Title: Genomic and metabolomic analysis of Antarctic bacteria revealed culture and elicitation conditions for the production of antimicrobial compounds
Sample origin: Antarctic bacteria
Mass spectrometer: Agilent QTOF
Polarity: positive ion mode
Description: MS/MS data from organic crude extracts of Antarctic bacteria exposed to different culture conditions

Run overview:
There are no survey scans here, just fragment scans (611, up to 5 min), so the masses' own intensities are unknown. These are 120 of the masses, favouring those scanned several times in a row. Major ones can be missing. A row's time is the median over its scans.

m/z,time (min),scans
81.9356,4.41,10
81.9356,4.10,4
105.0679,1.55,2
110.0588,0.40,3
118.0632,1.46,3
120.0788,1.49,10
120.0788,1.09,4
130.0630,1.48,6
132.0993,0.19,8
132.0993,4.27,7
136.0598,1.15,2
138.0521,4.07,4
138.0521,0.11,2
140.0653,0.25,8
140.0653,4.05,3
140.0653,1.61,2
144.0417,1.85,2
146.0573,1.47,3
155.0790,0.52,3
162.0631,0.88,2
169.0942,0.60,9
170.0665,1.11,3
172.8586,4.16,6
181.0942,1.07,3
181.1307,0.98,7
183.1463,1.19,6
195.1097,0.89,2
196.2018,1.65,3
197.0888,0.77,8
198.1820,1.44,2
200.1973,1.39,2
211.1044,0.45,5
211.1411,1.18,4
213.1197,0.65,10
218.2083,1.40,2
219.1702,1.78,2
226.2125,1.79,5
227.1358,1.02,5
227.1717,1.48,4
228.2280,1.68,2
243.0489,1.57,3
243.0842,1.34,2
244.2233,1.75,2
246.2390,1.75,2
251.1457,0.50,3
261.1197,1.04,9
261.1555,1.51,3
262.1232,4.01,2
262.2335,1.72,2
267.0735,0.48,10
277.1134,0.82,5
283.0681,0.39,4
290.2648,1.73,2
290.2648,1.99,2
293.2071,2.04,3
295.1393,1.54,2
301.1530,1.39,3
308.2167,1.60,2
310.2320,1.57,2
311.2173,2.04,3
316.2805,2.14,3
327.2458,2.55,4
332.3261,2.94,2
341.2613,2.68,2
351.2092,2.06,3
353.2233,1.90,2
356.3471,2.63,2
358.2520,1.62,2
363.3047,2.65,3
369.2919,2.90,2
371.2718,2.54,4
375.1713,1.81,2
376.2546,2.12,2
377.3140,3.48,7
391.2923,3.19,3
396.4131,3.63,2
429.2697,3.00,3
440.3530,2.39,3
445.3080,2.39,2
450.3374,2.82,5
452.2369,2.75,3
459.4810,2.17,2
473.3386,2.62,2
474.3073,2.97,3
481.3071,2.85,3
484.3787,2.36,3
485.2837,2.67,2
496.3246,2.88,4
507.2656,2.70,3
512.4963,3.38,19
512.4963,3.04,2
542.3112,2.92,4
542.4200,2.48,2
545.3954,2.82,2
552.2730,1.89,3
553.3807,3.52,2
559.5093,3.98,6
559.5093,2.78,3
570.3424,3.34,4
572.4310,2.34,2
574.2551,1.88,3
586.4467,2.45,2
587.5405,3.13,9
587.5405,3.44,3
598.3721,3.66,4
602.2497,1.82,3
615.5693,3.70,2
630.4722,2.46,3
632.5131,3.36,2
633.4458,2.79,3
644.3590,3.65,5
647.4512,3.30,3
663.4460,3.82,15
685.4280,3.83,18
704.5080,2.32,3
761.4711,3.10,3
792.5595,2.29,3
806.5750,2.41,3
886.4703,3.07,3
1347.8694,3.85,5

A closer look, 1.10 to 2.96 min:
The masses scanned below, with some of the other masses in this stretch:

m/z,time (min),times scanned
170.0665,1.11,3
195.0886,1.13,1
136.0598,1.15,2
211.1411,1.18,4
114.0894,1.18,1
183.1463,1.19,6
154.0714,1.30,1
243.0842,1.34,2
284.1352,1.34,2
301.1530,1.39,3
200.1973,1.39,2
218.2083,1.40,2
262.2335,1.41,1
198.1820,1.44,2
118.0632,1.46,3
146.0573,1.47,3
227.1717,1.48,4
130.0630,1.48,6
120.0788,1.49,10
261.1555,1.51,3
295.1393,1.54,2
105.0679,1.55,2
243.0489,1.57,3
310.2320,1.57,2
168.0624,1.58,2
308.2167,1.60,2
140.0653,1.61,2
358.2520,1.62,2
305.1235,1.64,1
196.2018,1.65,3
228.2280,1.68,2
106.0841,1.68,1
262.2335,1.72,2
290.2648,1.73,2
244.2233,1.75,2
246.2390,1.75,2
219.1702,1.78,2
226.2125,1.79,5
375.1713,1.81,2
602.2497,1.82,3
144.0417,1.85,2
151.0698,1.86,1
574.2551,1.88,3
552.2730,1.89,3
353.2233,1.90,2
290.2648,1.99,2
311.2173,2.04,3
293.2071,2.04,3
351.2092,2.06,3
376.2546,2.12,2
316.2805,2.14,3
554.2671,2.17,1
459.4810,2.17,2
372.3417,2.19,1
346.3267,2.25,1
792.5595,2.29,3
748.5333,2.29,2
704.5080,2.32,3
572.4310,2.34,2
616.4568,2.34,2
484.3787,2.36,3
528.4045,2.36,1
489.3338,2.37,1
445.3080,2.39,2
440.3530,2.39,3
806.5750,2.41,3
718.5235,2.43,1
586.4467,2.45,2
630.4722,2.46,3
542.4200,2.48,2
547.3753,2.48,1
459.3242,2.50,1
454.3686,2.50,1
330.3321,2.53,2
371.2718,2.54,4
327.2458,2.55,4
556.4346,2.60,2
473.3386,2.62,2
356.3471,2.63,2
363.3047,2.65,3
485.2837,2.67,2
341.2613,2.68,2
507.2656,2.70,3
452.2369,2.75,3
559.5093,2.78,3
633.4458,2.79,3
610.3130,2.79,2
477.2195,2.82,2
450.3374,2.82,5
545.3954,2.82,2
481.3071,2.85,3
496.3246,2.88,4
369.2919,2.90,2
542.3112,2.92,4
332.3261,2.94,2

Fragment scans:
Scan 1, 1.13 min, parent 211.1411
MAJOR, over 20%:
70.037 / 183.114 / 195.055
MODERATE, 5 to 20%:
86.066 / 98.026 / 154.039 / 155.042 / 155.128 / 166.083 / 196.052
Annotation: Tentative composition C11H19N2O2+. A better scan would help confirm this.

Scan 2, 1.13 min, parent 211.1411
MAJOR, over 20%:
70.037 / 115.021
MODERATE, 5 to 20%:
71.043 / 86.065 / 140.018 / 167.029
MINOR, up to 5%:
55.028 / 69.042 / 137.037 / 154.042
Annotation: Composition C11H19N2O2+; not identified further. A better scan would help confirm this. Much of the strong signal is not assigned to this ion.

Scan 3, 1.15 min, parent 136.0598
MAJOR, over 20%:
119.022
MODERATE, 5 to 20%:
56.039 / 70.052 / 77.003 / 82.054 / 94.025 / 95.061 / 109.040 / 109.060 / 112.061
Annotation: Tentative composition C5H6N5+. A better scan would help confirm this.

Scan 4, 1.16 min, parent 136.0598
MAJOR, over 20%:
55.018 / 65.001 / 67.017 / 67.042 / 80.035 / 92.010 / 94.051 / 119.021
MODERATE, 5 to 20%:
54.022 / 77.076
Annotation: Tentative composition C5H6N5+. A better scan would help confirm this. (p = 0.76)

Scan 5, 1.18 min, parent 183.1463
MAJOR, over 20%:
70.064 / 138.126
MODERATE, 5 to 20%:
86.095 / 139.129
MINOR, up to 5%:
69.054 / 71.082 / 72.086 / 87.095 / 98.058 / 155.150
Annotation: Mass differences fit CH3NO to 138.126. By mass alone: 86.095 C5H12N+, 70.064 C4H8N+. Possible markers: 70.064 (proline immonium). No formula scored well. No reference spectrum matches.

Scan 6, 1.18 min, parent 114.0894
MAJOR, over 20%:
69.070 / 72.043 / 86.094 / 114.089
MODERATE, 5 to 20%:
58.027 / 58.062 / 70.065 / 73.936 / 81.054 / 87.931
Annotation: Mass differences fit CO to 86.094, C3H6 to 72.043, C4H8 to 58.027. By mass alone: 72.043 C3H6NO+, 70.065 C4H8N+, 69.070 C5H9+, 58.027 C2H4NO+. No formula scored well. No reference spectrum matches.

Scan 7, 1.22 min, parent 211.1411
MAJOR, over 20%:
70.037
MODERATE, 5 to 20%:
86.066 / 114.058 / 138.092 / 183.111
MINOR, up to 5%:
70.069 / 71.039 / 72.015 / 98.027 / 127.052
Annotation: Tentative composition C11H19N2O2+. Much of the strong signal is not assigned to this ion.

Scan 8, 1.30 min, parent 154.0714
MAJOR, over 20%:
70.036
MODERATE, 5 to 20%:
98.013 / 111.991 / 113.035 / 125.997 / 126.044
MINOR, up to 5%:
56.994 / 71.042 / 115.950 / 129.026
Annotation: Tentative composition C5H8N5O+. A better scan would help confirm this.

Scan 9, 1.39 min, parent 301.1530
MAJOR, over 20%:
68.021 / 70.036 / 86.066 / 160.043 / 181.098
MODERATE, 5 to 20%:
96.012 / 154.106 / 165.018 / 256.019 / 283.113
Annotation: Tentative composition C17H21N2O3+. A better scan would help confirm this. Much of the strong signal is not assigned to this ion.

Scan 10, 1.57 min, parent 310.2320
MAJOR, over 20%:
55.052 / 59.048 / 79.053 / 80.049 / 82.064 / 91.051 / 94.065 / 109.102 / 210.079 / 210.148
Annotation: By mass alone: 109.102 C8H13+, 59.048 C3H7O+. No formula scored well. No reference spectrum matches.

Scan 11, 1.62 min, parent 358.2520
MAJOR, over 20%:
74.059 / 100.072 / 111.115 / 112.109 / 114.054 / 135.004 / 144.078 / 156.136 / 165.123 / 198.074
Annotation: By mass alone: 111.115 C8H15+, 74.059 C3H8NO+. No formula scored well. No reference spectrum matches.

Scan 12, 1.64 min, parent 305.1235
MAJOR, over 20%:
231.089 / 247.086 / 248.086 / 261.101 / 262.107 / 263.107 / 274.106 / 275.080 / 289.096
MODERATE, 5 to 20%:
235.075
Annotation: No formula scored well. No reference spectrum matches.

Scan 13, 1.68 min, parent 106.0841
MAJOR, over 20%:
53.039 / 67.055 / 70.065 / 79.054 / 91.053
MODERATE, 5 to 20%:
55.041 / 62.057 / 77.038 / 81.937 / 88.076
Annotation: No formula scored well. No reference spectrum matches.

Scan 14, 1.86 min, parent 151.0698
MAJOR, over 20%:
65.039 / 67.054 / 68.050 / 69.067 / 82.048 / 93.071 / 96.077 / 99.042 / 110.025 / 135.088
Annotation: No formula scored well. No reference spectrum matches.

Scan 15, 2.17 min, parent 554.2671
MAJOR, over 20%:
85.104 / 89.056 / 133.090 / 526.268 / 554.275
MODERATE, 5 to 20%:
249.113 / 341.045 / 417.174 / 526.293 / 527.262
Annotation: Tentative composition C31H40NO8+. This spectrum alone may not be enough to confirm it.

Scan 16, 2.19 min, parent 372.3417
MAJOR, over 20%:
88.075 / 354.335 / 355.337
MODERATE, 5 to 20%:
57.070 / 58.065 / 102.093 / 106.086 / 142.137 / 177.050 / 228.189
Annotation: Tentative composition C22H46NO3+. A better scan would help confirm this. (p = 0.84).
Peak assignments:
  57.070 C4H9+
  58.065 C3H8N+
  88.075 C4H10NO+
  106.086 C4H12NO2+
  354.335 C22H44NO2+ loss of H2O

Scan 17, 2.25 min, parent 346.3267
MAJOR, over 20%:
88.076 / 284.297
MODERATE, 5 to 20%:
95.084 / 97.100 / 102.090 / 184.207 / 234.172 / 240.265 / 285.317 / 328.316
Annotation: Tentatively 2-[2-(2-hydroxyethoxy)ethyl-tetradecylamino]ethanol, CCCCCCCCCCCCCCN(CCO)CCOCCO or a related isomer (C20H43NO3, [M+H]+). (p = 0.60). Class: Organonitrogen compounds.
Peak assignments:
  88.076 C4H10NO+
  95.084 C7H11+
  97.100 C7H13+
  102.090 C5H12NO+
  184.207 C12H26N+
  284.297 C18H38NO+ loss of C2H6O2
  285.317 C19H41O+ loss of CH3NO2

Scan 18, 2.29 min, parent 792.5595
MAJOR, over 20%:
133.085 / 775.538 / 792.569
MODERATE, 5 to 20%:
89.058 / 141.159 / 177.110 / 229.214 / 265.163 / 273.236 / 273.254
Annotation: Tentative composition C38H82NO15+. A better scan would help confirm this. (p = 0.75).
Peak assignments:
  89.058 C4H9O2+
  133.085 C6H13O3+
  229.214 C14H29O2+
  265.163 C12H25O6+
  775.538 C38H79O15+ loss of NH3
  792.569 C38H82NO15+ (precursor)

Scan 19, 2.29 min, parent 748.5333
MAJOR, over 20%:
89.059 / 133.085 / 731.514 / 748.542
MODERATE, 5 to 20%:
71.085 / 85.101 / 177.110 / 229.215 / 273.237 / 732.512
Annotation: Tentative composition C36H78NO14+. A better scan would help confirm this. (p = 0.73).
Peak assignments:
  71.085 C5H11+
  85.101 C6H13+
  89.059 C4H9O2+
  133.085 C6H13O3+
  177.110 C8H17O4+
  229.215 C14H29O2+
  731.514 C36H75O14+ loss of NH3
  732.512 C35H74NO14+ loss of CH4
  748.542 C36H78NO14+ (precursor)

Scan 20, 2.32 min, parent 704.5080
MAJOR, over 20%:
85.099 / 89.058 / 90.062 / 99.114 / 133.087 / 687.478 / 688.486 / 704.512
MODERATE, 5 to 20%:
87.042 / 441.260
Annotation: Tentative composition C34H74NO13+.

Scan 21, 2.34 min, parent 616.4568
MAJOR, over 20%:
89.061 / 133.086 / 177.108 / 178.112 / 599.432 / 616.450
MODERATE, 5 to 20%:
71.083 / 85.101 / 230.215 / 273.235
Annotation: Ion C30H66NO11+, likely [M+NH4]+ of C30H62O11; structure open. (p = 0.90). Class: Organooxygen compounds. A better scan would help confirm this.
Ranked candidates for C30H62O11 [M+NH4]+:
  CCCCCCCCCCOCCOCCOCCOCCOCCOCCOCCOCCOCCOCCO: 39%
  something else: 61%
Peak assignments:
  85.101 C6H13+
  89.061 C4H9O2+
  133.086 C6H13O3+
  599.432 C30H63O11+ loss of NH3

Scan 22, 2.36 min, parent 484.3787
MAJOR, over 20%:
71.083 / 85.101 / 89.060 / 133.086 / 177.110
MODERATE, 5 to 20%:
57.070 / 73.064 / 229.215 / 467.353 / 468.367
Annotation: Tentatively CCCCCCCCCCOCCOCCOCCOCCOCCOCCOCCO or a related isomer (C24H50O8, [M+NH4]+). (p = 0.66). Class: Organooxygen compounds.
Peak assignments:
  57.070 C4H9+
  73.064 C4H9O+
  85.101 C6H13+
  89.060 C4H9O2+
  133.086 C6H13O3+
  229.215 C14H29O2+
  467.353 C24H51O8+ loss of NH3

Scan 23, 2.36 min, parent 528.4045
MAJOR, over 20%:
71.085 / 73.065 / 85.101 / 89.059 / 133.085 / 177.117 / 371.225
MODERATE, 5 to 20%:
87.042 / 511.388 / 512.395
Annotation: Tentatively CCCCCCCCCCOCCOCCOCCOCCOCCOCCOCCOCCO or a related isomer (C26H54O9, [M+NH4]+). (p = 0.57). Class: Organooxygen compounds. A better scan would help confirm this.
Peak assignments:
  71.085 C5H11+
  73.065 C4H9O+
  85.101 C6H13+
  87.042 C4H7O2+
  89.059 C4H9O2+
  133.085 C6H13O3+
  371.225 C16H35O9+

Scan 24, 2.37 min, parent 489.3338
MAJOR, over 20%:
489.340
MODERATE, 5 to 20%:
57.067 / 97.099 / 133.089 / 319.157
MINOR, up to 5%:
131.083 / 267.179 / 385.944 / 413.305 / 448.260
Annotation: Appears at about the same time as scan 22, and the two masses fit one molecule, C24H50O8, as [M+NH4]+ there and [M+Na]+ here. So this ion is probably C24H50NaO8+.

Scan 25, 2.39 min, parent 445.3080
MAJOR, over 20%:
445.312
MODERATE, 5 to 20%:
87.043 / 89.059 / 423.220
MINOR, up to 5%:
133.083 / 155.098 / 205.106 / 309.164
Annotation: Ion C22H46NaO7+, likely [M+Na]+ of C22H46O7; structure open. (p = 0.86). Class: Organooxygen compounds. Another ion of the same compound would help confirm this.
Peak assignments:
  87.043 C4H7O2+
  89.059 C4H9O2+
  205.106 C9H17O5+
  445.312 C22H46NaO7+ (precursor)

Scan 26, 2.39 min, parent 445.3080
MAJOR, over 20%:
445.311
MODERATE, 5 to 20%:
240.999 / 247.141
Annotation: Composition C22H46NaO7+; not identified further. Another ion of the same compound would help confirm this.

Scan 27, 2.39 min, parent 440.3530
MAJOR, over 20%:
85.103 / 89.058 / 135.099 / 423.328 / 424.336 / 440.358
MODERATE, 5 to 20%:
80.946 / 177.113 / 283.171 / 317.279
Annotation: Appears at about the same time as scan 25, and together they fit one molecule, C22H46O7, as [M+Na]+ there and [M+NH4]+ here. That would make the ion C22H50NO7+.

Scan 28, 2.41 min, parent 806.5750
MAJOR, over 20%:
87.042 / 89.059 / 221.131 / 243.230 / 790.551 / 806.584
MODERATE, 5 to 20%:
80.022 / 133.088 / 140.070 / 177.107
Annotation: Tentative composition C39H84NO15+. A better scan would help confirm this. (p = 0.73).
Peak assignments:
  89.059 C4H9O2+
  221.131 C17H17+
  243.230 C15H31O2+
  790.551 C38H80NO15+ loss of CH4
  806.584 C39H84NO15+ (precursor)

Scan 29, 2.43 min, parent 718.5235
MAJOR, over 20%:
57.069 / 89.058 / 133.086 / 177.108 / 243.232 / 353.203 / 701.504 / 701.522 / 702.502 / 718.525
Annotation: Tentative composition C35H76NO13+. A better scan would help confirm this. (p = 0.81).
Peak assignments:
  57.069 C4H9+
  89.058 C4H9O2+
  133.086 C6H13O3+
  243.232 C15H31O2+
  701.504 C35H73O13+ loss of NH3
  702.502 C34H72NO13+ loss of CH4
  718.525 C35H76NO13+ (precursor)

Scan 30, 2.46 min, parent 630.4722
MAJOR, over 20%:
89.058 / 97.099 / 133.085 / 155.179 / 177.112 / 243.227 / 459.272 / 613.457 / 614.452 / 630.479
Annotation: Ion C31H68NO11+, likely [M+NH4]+ of C31H64O11; structure open. (p = 0.78). Class: Organooxygen compounds. A better scan would help confirm this.
Ranked candidates for C31H64O11 [M+NH4]+:
  CCCCCCCCCCCOCCOCCOCCOCCOCCOCCOCCOCCOCCOCCO: 31%
  CCCCCC(CCCCC)OCCOCCOCCOCCOCCOCCOCCOCCOCCOCCO: 3%
  CCCCCCOCCOCCOCCOCCOCCOCCOCCOCCOCCOCCOCCCCC: 3%
  CCCCCCCCCCCCCOC(O)COCCOCCOCCOCCOCCOCCOCCOCCO: 3%
  something else: 60%
Peak assignments:
  89.058 C4H9O2+
  97.099 C7H13+
  133.085 C6H13O3+
  155.179 C11H23+
  177.112 C8H17O4+
  630.479 C31H68NO11+ (precursor)

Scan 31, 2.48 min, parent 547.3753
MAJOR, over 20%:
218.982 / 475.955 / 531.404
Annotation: Composition C27H56NaO9+; not identified further. Another ion of the same compound would help confirm this.

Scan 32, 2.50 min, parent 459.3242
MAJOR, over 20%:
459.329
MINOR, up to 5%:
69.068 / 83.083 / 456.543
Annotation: Composition C23H48NaO7+; not identified further. Another ion of the same compound would help confirm this.

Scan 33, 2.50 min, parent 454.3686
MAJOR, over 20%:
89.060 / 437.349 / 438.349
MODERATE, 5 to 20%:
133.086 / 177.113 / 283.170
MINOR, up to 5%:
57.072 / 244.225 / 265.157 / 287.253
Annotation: Ion C23H52NO7+, likely [M+NH4]+ of C23H48O7; structure open. (p = 0.92). Class: Organooxygen compounds. A better scan would help confirm this.
Ranked candidates for C23H48O7 [M+NH4]+:
  CCCCCCCCCCCOCCOCCOCCOCCOCCOCCO: 19%
  something else: 81%
Peak assignments:
  89.060 C4H9O2+
  133.086 C6H13O3+
  177.113 C8H17O4+
  244.225 C14H30NO2+
  437.349 C23H49O7+ loss of NH3

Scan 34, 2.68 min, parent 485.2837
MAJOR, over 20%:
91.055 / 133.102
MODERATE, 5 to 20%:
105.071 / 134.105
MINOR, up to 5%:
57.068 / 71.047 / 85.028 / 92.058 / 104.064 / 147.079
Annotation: [M+H]+ of C29H40O6, probably CCCc1ccc(C2OC(C(O)CO)C3OC(c4ccc(CCC)cc4)OC(CCC)C3O2)cc1. (p = 0.85). Class: Benzene and substituted derivatives.
Ranked candidates for C29H40O6 [M+H]+:
  CCCc1ccc(C2OC(C(O)CO)C3OC(c4ccc(CCC)cc4)OC(CCC)C3O2)cc1: 85%
  something else: 15%
Peak assignments:
  91.055 C7H7+ benzyl/tropylium
  105.071 C8H9+
  133.102 C10H13+
  147.079 C10H11O+

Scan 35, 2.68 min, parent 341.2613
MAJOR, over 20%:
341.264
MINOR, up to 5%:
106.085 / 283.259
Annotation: Composition C18H38NaO4+; not identified further. Another ion of the same compound would help confirm this.

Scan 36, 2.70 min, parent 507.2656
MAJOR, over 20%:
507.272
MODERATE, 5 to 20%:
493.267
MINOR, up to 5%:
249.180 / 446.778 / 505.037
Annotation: Appears at about the same time as scan 34, and together they fit one molecule, C29H40O6, as [M+H]+ there and [M+Na]+ here. That would make the ion C29H40NaO6+.

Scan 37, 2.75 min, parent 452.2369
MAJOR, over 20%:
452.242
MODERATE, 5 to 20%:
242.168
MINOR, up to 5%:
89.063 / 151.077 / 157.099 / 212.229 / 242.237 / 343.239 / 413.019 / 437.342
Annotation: Tentative composition C27H34NO5+. A better scan would help confirm this.

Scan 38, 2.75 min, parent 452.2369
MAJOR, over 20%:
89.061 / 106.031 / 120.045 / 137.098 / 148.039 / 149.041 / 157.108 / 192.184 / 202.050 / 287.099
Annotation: Tentative composition C27H34NO5+. A better scan would help confirm this. Much of the strong signal is not assigned to this ion.

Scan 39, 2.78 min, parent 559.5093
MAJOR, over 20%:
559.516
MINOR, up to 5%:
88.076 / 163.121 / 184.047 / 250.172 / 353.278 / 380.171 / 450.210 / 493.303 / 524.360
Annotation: Tentative composition C34H68N2NaO2+. Another ion of the same compound would help confirm this.

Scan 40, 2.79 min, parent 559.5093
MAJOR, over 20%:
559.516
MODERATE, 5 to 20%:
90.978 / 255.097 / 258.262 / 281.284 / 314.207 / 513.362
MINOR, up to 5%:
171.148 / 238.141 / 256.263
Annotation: Tentative composition C34H68N2NaO2+. Another ion of the same compound would help confirm this.

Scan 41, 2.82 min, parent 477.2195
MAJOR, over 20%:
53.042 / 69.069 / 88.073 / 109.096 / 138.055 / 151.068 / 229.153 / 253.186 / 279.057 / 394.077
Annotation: By mass alone: 69.069 C5H9+. No formula scored well. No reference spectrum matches.

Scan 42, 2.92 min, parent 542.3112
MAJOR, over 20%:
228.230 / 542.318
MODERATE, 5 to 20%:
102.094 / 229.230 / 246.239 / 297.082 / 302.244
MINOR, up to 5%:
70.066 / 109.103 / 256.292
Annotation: By mass alone: 70.066 C4H8N+. No formula scored well. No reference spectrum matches.

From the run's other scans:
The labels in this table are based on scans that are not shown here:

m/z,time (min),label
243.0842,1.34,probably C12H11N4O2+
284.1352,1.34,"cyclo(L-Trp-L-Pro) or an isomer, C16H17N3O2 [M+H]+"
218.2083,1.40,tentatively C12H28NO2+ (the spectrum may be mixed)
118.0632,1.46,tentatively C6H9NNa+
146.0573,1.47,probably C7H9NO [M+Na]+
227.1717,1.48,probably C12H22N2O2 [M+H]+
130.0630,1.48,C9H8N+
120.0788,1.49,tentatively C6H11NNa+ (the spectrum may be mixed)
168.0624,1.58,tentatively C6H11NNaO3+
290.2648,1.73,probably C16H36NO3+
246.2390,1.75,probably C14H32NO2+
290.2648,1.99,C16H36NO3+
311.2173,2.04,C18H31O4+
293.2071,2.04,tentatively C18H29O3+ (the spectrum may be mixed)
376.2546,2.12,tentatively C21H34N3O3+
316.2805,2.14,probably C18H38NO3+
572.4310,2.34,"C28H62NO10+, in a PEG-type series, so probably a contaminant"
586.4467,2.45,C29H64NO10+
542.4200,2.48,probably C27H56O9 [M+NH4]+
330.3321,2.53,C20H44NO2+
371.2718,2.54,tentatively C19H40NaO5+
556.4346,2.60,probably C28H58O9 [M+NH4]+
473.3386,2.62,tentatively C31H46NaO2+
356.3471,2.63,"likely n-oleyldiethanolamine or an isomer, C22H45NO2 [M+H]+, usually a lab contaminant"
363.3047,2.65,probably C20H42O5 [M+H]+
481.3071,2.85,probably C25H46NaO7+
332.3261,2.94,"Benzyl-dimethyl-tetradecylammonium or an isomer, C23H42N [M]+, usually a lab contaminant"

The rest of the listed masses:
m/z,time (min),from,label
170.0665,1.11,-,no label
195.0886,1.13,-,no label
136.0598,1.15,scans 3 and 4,tentatively C5H6N5+
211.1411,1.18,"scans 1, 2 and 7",tentatively C11H19N2O2+
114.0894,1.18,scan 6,no label
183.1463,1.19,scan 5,no label
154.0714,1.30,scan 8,tentatively C5H8N5O+
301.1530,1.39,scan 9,tentatively C17H21N2O3+ (the spectrum may be mixed)
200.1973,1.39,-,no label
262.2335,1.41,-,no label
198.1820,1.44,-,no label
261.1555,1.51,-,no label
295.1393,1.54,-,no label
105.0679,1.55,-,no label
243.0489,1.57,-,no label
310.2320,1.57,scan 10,no label
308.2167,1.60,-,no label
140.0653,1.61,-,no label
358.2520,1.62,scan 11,no label
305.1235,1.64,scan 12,no label
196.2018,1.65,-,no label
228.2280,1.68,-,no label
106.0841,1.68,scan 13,no label
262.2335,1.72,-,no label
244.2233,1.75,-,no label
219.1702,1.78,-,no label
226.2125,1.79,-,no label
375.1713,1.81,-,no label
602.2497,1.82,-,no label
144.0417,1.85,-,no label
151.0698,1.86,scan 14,no label
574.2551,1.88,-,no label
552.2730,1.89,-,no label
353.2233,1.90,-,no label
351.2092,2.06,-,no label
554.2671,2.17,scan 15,tentatively C31H40NO8+
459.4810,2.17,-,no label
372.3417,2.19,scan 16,tentatively C22H46NO3+
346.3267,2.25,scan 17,"tentatively 2-[2-(2-hydroxyethoxy)ethyl-tetradecylamino]ethanol or an isomer, C20H43NO3 [M+H]+, usually a lab contaminant"
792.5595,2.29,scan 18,tentatively C38H82NO15+
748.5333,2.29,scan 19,tentatively C36H78NO14+
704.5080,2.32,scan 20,tentatively C34H74NO13+
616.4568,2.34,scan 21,"probably C30H62O11 [M+NH4]+, in a PEG-type series, so probably a contaminant"
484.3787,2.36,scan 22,"tentatively CCCCCCCCCCOCCOCCOCCOCCOCCOCCOCCO or an isomer, C24H50O8 [M+NH4]+, usually a lab contaminant"
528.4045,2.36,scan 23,"tentatively CCCCCCCCCCOCCOCCOCCOCCOCCOCCOCCOCCO or an isomer, C26H54O9 [M+NH4]+, usually a lab contaminant"
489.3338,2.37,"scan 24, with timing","probably [M+Na]+ of the molecule that gives 484.3787 (tentatively CCCCCCCCCCOCCOCCOCCOCCOCCOCCOCCO or an isomer), usually a lab contaminant"
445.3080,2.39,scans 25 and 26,probably C22H46O7 [M+Na]+
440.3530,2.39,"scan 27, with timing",probably [M+NH4]+ of the molecule that gives 445.3080 (C22H46O7)
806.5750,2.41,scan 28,tentatively C39H84NO15+
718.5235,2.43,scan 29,tentatively C35H76NO13+
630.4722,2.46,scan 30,probably C31H64O11 [M+NH4]+
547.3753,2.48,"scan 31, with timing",probably [M+Na]+ of the molecule that gives 542.4200 (C27H56O9)
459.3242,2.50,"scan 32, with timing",probably [M+Na]+ of the molecule that gives 454.3686 (C23H48O7)
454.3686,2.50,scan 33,probably C23H48O7 [M+NH4]+
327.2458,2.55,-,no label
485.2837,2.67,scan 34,"likely CCCc1ccc(C2OC(C(O)CO)C3OC(c4ccc(CCC)cc4)OC(CCC)C3O2)cc1, C29H40O6 [M+H]+"
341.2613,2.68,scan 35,probably C18H38NaO4+
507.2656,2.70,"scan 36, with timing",probably [M+Na]+ of the molecule that gives 485.2837 (C29H40O6)
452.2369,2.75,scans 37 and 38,tentatively C27H34NO5+
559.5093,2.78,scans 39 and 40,tentatively C34H68N2NaO2+
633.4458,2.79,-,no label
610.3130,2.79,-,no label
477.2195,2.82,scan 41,no label
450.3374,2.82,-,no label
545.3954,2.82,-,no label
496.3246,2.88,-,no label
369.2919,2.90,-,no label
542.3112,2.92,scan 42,no label

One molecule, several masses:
- At 2.36 min, 2 masses probably come from one molecule, tentatively CCCCCCCCCCOCCOCCOCCOCCOCCOCCOCCO or an isomer (C24H50O8), usually a lab contaminant: 484.3787 [M+NH4]+ and 489.3338 [M+Na]+.
- At 2.39 min, 2 masses probably come from one molecule, C22H46O7: 445.3080 [M+Na]+ and 440.3530 [M+NH4]+.
- At 2.48 min, 2 masses probably come from one molecule, C27H56O9: 542.4200 [M+NH4]+ and 547.3753 [M+Na]+.
- At 2.50 min, 2 masses probably come from one molecule, C23H48O7: 454.3686 [M+NH4]+ and 459.3242 [M+Na]+.
- At 2.67 min, 2 masses probably come from one molecule, likely CCCc1ccc(C2OC(C(O)CO)C3OC(c4ccc(CCC)cc4)OC(CCC)C3O2)cc1 (C29H40O6): 485.2837 [M+H]+ and 507.2656 [M+Na]+.